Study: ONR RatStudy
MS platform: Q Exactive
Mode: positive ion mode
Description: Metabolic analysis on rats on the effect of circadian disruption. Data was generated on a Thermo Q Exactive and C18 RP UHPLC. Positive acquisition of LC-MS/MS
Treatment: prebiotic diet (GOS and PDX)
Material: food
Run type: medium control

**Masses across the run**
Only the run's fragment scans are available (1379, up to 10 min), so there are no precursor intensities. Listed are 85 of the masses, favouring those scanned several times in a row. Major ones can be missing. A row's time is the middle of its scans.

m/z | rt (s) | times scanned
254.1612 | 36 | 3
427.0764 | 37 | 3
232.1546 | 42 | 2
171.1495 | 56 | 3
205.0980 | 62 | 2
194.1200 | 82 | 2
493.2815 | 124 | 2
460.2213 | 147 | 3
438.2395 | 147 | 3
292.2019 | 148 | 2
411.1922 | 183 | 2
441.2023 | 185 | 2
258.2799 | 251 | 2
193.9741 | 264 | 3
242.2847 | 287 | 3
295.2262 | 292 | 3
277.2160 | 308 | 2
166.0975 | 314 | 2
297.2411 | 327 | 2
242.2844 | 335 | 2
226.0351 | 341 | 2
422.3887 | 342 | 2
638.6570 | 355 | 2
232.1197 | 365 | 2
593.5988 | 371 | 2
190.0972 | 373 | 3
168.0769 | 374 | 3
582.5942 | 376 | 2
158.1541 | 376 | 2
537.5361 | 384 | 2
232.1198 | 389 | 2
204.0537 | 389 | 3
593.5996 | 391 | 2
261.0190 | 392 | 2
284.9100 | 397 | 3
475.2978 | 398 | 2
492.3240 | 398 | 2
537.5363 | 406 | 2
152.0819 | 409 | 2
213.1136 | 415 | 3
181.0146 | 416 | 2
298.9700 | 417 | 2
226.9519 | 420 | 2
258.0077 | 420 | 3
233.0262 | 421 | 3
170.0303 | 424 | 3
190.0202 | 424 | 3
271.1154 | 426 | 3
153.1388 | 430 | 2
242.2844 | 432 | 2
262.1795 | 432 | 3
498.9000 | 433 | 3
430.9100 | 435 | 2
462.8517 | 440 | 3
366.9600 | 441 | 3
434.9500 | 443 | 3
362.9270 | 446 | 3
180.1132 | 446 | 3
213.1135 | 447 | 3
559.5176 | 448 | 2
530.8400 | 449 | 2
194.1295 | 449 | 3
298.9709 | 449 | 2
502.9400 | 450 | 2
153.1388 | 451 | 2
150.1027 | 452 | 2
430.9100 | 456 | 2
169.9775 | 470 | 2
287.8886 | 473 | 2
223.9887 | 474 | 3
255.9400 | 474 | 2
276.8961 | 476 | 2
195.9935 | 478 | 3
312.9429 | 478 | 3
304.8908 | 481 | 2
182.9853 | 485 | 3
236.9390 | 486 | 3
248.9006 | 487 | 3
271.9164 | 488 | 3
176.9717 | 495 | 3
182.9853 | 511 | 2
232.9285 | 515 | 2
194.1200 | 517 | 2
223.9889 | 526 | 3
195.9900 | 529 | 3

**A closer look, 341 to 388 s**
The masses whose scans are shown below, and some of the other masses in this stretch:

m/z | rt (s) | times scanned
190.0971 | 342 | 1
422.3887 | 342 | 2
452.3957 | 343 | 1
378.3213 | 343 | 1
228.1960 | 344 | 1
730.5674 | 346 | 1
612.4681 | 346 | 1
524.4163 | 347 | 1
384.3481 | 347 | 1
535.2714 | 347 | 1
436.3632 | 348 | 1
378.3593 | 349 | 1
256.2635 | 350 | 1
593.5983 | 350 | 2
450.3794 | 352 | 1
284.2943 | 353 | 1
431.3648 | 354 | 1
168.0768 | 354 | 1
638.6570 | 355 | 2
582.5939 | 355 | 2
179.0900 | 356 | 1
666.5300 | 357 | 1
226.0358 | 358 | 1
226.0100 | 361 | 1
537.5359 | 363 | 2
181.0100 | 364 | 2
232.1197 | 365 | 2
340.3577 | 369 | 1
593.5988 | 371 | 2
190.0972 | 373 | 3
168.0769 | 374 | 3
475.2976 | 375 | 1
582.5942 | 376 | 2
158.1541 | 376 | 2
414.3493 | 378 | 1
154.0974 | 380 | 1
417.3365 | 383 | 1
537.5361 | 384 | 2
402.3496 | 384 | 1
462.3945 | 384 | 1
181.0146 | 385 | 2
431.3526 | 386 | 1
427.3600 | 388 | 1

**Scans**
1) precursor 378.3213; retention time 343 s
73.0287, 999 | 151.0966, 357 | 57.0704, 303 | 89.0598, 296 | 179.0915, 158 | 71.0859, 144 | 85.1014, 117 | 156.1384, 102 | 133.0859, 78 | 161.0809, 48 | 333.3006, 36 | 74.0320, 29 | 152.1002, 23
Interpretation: Composition C20H44NO5+; not identified further.

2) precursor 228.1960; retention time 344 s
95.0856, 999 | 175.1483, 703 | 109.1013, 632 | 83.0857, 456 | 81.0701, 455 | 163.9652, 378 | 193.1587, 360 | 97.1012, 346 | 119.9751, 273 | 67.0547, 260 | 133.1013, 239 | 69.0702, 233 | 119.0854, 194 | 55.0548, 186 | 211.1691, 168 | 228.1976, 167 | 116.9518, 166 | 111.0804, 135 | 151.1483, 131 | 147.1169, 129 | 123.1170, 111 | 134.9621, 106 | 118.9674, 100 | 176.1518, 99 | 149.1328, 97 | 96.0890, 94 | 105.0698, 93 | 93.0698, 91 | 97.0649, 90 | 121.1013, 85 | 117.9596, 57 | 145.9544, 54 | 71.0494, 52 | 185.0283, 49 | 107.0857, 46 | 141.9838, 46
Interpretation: Composition C13H26NO2+; not identified further.

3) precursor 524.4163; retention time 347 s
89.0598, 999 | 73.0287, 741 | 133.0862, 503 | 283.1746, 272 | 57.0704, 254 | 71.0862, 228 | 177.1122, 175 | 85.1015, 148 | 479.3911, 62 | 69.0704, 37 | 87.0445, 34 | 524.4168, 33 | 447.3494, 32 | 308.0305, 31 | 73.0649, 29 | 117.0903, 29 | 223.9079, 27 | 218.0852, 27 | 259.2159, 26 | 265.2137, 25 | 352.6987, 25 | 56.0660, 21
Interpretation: C27H58NO8+; most likely C27H54O8 as [M+NH4]+. No structure assigned.
Possible structures for C27H54O8 [M+NH4]+ (probability): 14% CCCCCCCCCCCCCCOCCOCCOCCOCCOCCOCCOC=O (in silico); 86% none of these

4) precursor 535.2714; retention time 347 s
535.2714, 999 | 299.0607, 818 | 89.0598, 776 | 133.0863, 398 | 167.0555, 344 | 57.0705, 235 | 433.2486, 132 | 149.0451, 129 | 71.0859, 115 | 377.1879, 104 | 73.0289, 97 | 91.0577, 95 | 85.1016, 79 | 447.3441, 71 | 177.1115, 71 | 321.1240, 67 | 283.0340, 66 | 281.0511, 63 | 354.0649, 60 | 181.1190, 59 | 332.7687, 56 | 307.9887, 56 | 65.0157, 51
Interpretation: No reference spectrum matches. Formula: undetermined. Low-mass fragments fit 133.0863 C6H13O3+, 89.0598 C4H9O2+, 73.0289 C3H5O2+, 71.0859 C5H11+, 57.0705 C4H9+. Possible markers: 133.0863 (polyethylene glycol unit), 89.0598 (polyethylene glycol unit).

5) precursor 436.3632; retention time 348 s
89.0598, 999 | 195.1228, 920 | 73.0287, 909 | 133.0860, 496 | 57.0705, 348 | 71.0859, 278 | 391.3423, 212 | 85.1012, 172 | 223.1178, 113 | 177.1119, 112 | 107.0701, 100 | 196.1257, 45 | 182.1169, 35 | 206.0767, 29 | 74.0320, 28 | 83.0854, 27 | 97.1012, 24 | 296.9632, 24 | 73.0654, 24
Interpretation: C23H50NO6+; most likely C23H46O6 as [M+NH4]+. No structure assigned.
Possible structures for C23H46O6 [M+NH4]+ (probability): 21% CCCCCCCCCCCCCCOCCOCCOCCOCCOC=O (in silico); 79% none of these

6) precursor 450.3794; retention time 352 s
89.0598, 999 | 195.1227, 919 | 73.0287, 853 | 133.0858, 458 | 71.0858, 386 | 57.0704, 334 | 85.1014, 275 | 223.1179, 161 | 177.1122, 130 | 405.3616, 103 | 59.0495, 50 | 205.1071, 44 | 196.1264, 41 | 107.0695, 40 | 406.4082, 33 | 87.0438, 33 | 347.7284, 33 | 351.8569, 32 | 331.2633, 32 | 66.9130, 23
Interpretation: C24H52NO6+; most likely C24H48O6 as [M+NH4]+. No structure assigned.
Possible structures for C24H48O6 [M+NH4]+ (probability): 20% CCCCCCCCCCCCCCCOCCOCCOCCOCCOC=O (in silico); 80% none of these

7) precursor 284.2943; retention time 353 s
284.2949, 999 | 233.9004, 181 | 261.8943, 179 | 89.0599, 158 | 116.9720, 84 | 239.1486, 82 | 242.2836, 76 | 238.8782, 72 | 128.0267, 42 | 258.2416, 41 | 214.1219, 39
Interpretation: Ion formula probably C18H38NO+. May be an in-source fragment.

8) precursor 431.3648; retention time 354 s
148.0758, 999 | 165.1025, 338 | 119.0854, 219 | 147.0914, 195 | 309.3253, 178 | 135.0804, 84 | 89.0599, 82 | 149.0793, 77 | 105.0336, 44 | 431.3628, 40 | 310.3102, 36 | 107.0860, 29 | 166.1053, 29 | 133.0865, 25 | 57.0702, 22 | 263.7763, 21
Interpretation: C27H47N2O2+; most likely C27H46N2O2 as [M+H]+. No structure assigned.
Possible structures for C27H46N2O2 [M+H]+ (probability): 22% CCCCCCCCCCCCCCCCCC(=O)NCCNC(=O)c1ccccc1 (in silico); 78% none of these

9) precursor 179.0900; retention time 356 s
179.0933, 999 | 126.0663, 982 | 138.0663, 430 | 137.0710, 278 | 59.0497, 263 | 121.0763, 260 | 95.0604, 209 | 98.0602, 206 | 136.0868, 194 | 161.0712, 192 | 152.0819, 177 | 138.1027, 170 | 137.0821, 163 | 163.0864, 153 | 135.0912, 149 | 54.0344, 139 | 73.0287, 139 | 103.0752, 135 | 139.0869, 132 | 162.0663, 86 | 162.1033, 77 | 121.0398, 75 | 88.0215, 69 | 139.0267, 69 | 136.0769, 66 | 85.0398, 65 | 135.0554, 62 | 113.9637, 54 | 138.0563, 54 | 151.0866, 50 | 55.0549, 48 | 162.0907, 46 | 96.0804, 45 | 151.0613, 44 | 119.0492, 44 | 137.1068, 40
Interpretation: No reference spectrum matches. Formula: undetermined. Low-mass fragments fit 98.0602 C5H8NO+, 95.0604 C5H7N2+, 73.0287 C3H5O2+, 59.0497 C3H7O+, 54.0344 C3H4N+.

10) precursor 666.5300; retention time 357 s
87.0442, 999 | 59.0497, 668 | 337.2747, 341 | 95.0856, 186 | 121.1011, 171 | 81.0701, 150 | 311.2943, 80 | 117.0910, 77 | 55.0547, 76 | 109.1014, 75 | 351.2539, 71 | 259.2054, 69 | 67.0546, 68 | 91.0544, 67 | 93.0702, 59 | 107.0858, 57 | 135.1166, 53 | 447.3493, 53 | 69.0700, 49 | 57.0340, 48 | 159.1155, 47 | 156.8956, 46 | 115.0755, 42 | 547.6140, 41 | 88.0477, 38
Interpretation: Ion formula probably C39H72NO7+.
Possible structures for C39H68O7 [M+NH4]+ (probability): 35% Uvaricin, CCCCCCCCCCC(OC(C)=O)C1CCC(C2CCC(C(O)CCCCCCCCCCCCC3=CC(C)OC3=O)O2)O1; 65% none of these

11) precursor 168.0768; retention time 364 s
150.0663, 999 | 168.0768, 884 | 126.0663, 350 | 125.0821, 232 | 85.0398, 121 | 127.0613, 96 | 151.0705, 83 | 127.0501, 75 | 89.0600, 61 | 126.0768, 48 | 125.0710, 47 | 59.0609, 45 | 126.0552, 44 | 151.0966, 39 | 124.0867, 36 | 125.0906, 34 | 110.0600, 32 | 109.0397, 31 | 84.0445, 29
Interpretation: C7H10N3O2+; most likely C7H9N3O2 as [M+H]+. No structure assigned.
Possible structures for C7H9N3O2 [M+H]+ (probability): 6% N-(6-methoxypyrimidin-4-yl)acetamide, COc1cc(NC(C)=O)ncn1; 4% CC(=O)c1c(N)nc(C)[nH]c1=O (in silico); 3% N-(2-methyl-6-oxo-1H-pyrimidin-4-yl)acetamide, CC(=O)Nc1cc(=O)[nH]c(C)n1 (in silico); 87% none of these

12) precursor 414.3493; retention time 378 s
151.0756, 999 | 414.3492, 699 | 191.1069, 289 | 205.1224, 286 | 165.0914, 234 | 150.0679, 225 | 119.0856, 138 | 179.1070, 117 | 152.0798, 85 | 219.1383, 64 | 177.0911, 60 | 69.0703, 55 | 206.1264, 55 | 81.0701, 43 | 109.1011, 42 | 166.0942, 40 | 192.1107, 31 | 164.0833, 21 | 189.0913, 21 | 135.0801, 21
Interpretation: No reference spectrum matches. Formula: undetermined. Low-mass fragments fit 119.0856 C9H11+, 69.0703 C5H9+.

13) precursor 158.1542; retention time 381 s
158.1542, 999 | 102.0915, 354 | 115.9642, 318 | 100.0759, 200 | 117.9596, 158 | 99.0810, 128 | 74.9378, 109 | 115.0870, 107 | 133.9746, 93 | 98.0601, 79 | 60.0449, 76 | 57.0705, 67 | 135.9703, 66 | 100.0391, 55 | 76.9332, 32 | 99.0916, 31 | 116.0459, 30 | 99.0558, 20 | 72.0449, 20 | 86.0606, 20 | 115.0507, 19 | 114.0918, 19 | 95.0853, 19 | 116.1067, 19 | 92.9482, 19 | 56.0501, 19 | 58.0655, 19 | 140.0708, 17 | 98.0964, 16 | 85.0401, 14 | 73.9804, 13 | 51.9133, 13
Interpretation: C9H20NO+; most likely C9H19NO as [M+H]+. No structure assigned.

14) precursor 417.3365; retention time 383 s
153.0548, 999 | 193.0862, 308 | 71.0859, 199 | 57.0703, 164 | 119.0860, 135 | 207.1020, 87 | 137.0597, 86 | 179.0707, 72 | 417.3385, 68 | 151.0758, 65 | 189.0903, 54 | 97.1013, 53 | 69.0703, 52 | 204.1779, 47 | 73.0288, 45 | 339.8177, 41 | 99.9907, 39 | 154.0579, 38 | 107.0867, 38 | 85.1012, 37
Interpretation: Composition C27H45O3+; not identified further.

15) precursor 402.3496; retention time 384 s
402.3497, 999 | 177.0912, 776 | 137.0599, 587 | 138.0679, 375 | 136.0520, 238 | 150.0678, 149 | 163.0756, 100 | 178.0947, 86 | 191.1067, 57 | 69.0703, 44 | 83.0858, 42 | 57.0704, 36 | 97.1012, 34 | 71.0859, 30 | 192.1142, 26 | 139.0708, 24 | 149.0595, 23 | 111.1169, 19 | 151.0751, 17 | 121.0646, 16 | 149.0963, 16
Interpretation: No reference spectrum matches. Ranked ion formulas (unconfirmed): C23H49NO2P+ 0.12. Low-mass fragments fit 83.0858 C6H11+, 69.0703 C5H9+.

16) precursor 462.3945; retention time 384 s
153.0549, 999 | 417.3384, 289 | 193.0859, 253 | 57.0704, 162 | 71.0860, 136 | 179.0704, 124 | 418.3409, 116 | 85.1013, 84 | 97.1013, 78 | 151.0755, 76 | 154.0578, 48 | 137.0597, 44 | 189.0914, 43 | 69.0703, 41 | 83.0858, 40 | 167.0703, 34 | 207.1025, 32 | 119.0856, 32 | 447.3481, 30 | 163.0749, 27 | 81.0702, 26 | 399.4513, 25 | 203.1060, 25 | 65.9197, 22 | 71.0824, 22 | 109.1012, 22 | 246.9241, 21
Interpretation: Ion formula probably C29H52NO3+. Another ion of the same compound would help confirm this.

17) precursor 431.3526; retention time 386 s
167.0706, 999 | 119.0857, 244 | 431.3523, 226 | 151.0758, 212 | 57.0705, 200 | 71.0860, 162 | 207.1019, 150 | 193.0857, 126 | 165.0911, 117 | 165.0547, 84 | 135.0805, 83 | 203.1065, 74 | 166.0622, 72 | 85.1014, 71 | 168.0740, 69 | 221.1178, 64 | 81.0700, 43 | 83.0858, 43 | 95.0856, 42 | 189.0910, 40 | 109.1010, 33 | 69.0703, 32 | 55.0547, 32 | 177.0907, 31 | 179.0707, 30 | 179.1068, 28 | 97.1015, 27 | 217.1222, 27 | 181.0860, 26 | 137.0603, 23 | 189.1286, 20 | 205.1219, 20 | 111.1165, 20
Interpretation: Ion formula probably C28H47O3+.
Possible structures for C28H46O3 [M+H]+ (probability): 15% CC(=CCC1=C(O)C(C)=C(C)C(=O)C1=O)CCCC(C)CCCC(C)CCCC(C)C; 13% CC1=C(C)C2=C(CCC(C)(CCCC(C)CCCC(C)CCCC(C)C)O2)C(=O)C1=O; 72% none of these

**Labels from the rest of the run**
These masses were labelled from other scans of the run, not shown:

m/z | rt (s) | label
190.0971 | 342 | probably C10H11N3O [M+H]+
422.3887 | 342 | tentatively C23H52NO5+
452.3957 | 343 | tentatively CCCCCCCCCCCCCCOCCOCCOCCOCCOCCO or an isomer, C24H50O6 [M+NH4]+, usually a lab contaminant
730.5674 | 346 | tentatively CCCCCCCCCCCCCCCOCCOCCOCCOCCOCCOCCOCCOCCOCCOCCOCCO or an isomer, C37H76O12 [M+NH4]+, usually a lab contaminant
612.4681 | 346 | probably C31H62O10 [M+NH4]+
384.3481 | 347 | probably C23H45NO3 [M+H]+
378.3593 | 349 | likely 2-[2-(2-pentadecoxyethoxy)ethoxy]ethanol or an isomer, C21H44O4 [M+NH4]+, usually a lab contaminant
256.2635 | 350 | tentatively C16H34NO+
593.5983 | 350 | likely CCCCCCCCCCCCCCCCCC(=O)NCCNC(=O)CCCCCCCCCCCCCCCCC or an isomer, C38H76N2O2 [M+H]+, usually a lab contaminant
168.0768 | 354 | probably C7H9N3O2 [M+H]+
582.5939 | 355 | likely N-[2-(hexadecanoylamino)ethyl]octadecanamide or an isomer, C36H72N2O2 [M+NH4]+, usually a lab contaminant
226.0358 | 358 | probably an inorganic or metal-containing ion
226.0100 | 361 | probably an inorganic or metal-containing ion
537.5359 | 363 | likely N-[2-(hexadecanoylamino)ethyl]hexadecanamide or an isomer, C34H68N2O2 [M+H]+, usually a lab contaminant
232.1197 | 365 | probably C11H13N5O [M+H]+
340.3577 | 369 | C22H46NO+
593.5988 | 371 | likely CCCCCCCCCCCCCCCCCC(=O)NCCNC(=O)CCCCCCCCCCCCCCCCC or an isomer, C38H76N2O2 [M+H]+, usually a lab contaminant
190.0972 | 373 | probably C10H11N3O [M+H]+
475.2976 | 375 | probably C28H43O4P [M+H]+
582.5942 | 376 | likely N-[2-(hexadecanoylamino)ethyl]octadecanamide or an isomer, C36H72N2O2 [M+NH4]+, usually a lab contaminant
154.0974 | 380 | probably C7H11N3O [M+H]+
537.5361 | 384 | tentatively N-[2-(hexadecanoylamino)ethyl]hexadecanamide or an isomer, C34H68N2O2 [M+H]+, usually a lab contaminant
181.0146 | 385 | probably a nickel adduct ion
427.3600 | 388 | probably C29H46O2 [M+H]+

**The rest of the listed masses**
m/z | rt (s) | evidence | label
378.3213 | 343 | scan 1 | C20H44NO5+, in a PEG-type series, so probably a contaminant
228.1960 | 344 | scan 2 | C13H26NO2+
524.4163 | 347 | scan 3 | probably C27H54O8 [M+NH4]+
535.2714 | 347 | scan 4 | unassigned
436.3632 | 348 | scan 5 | probably C23H46O6 [M+NH4]+
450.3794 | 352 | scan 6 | probably C24H48O6 [M+NH4]+
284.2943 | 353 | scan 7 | tentatively C18H38NO+
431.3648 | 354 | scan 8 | probably C27H46N2O2 [M+H]+
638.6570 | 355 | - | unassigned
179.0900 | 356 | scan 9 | unassigned
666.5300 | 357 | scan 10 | tentatively C39H72NO7+
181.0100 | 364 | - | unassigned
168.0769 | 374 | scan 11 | probably C7H9N3O2 [M+H]+
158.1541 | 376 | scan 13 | probably C9H19NO [M+H]+
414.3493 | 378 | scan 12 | unassigned
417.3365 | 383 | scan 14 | C27H45O3+
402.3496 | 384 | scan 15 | unassigned
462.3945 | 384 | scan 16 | tentatively C29H52NO3+
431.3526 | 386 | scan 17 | tentatively C28H47O3+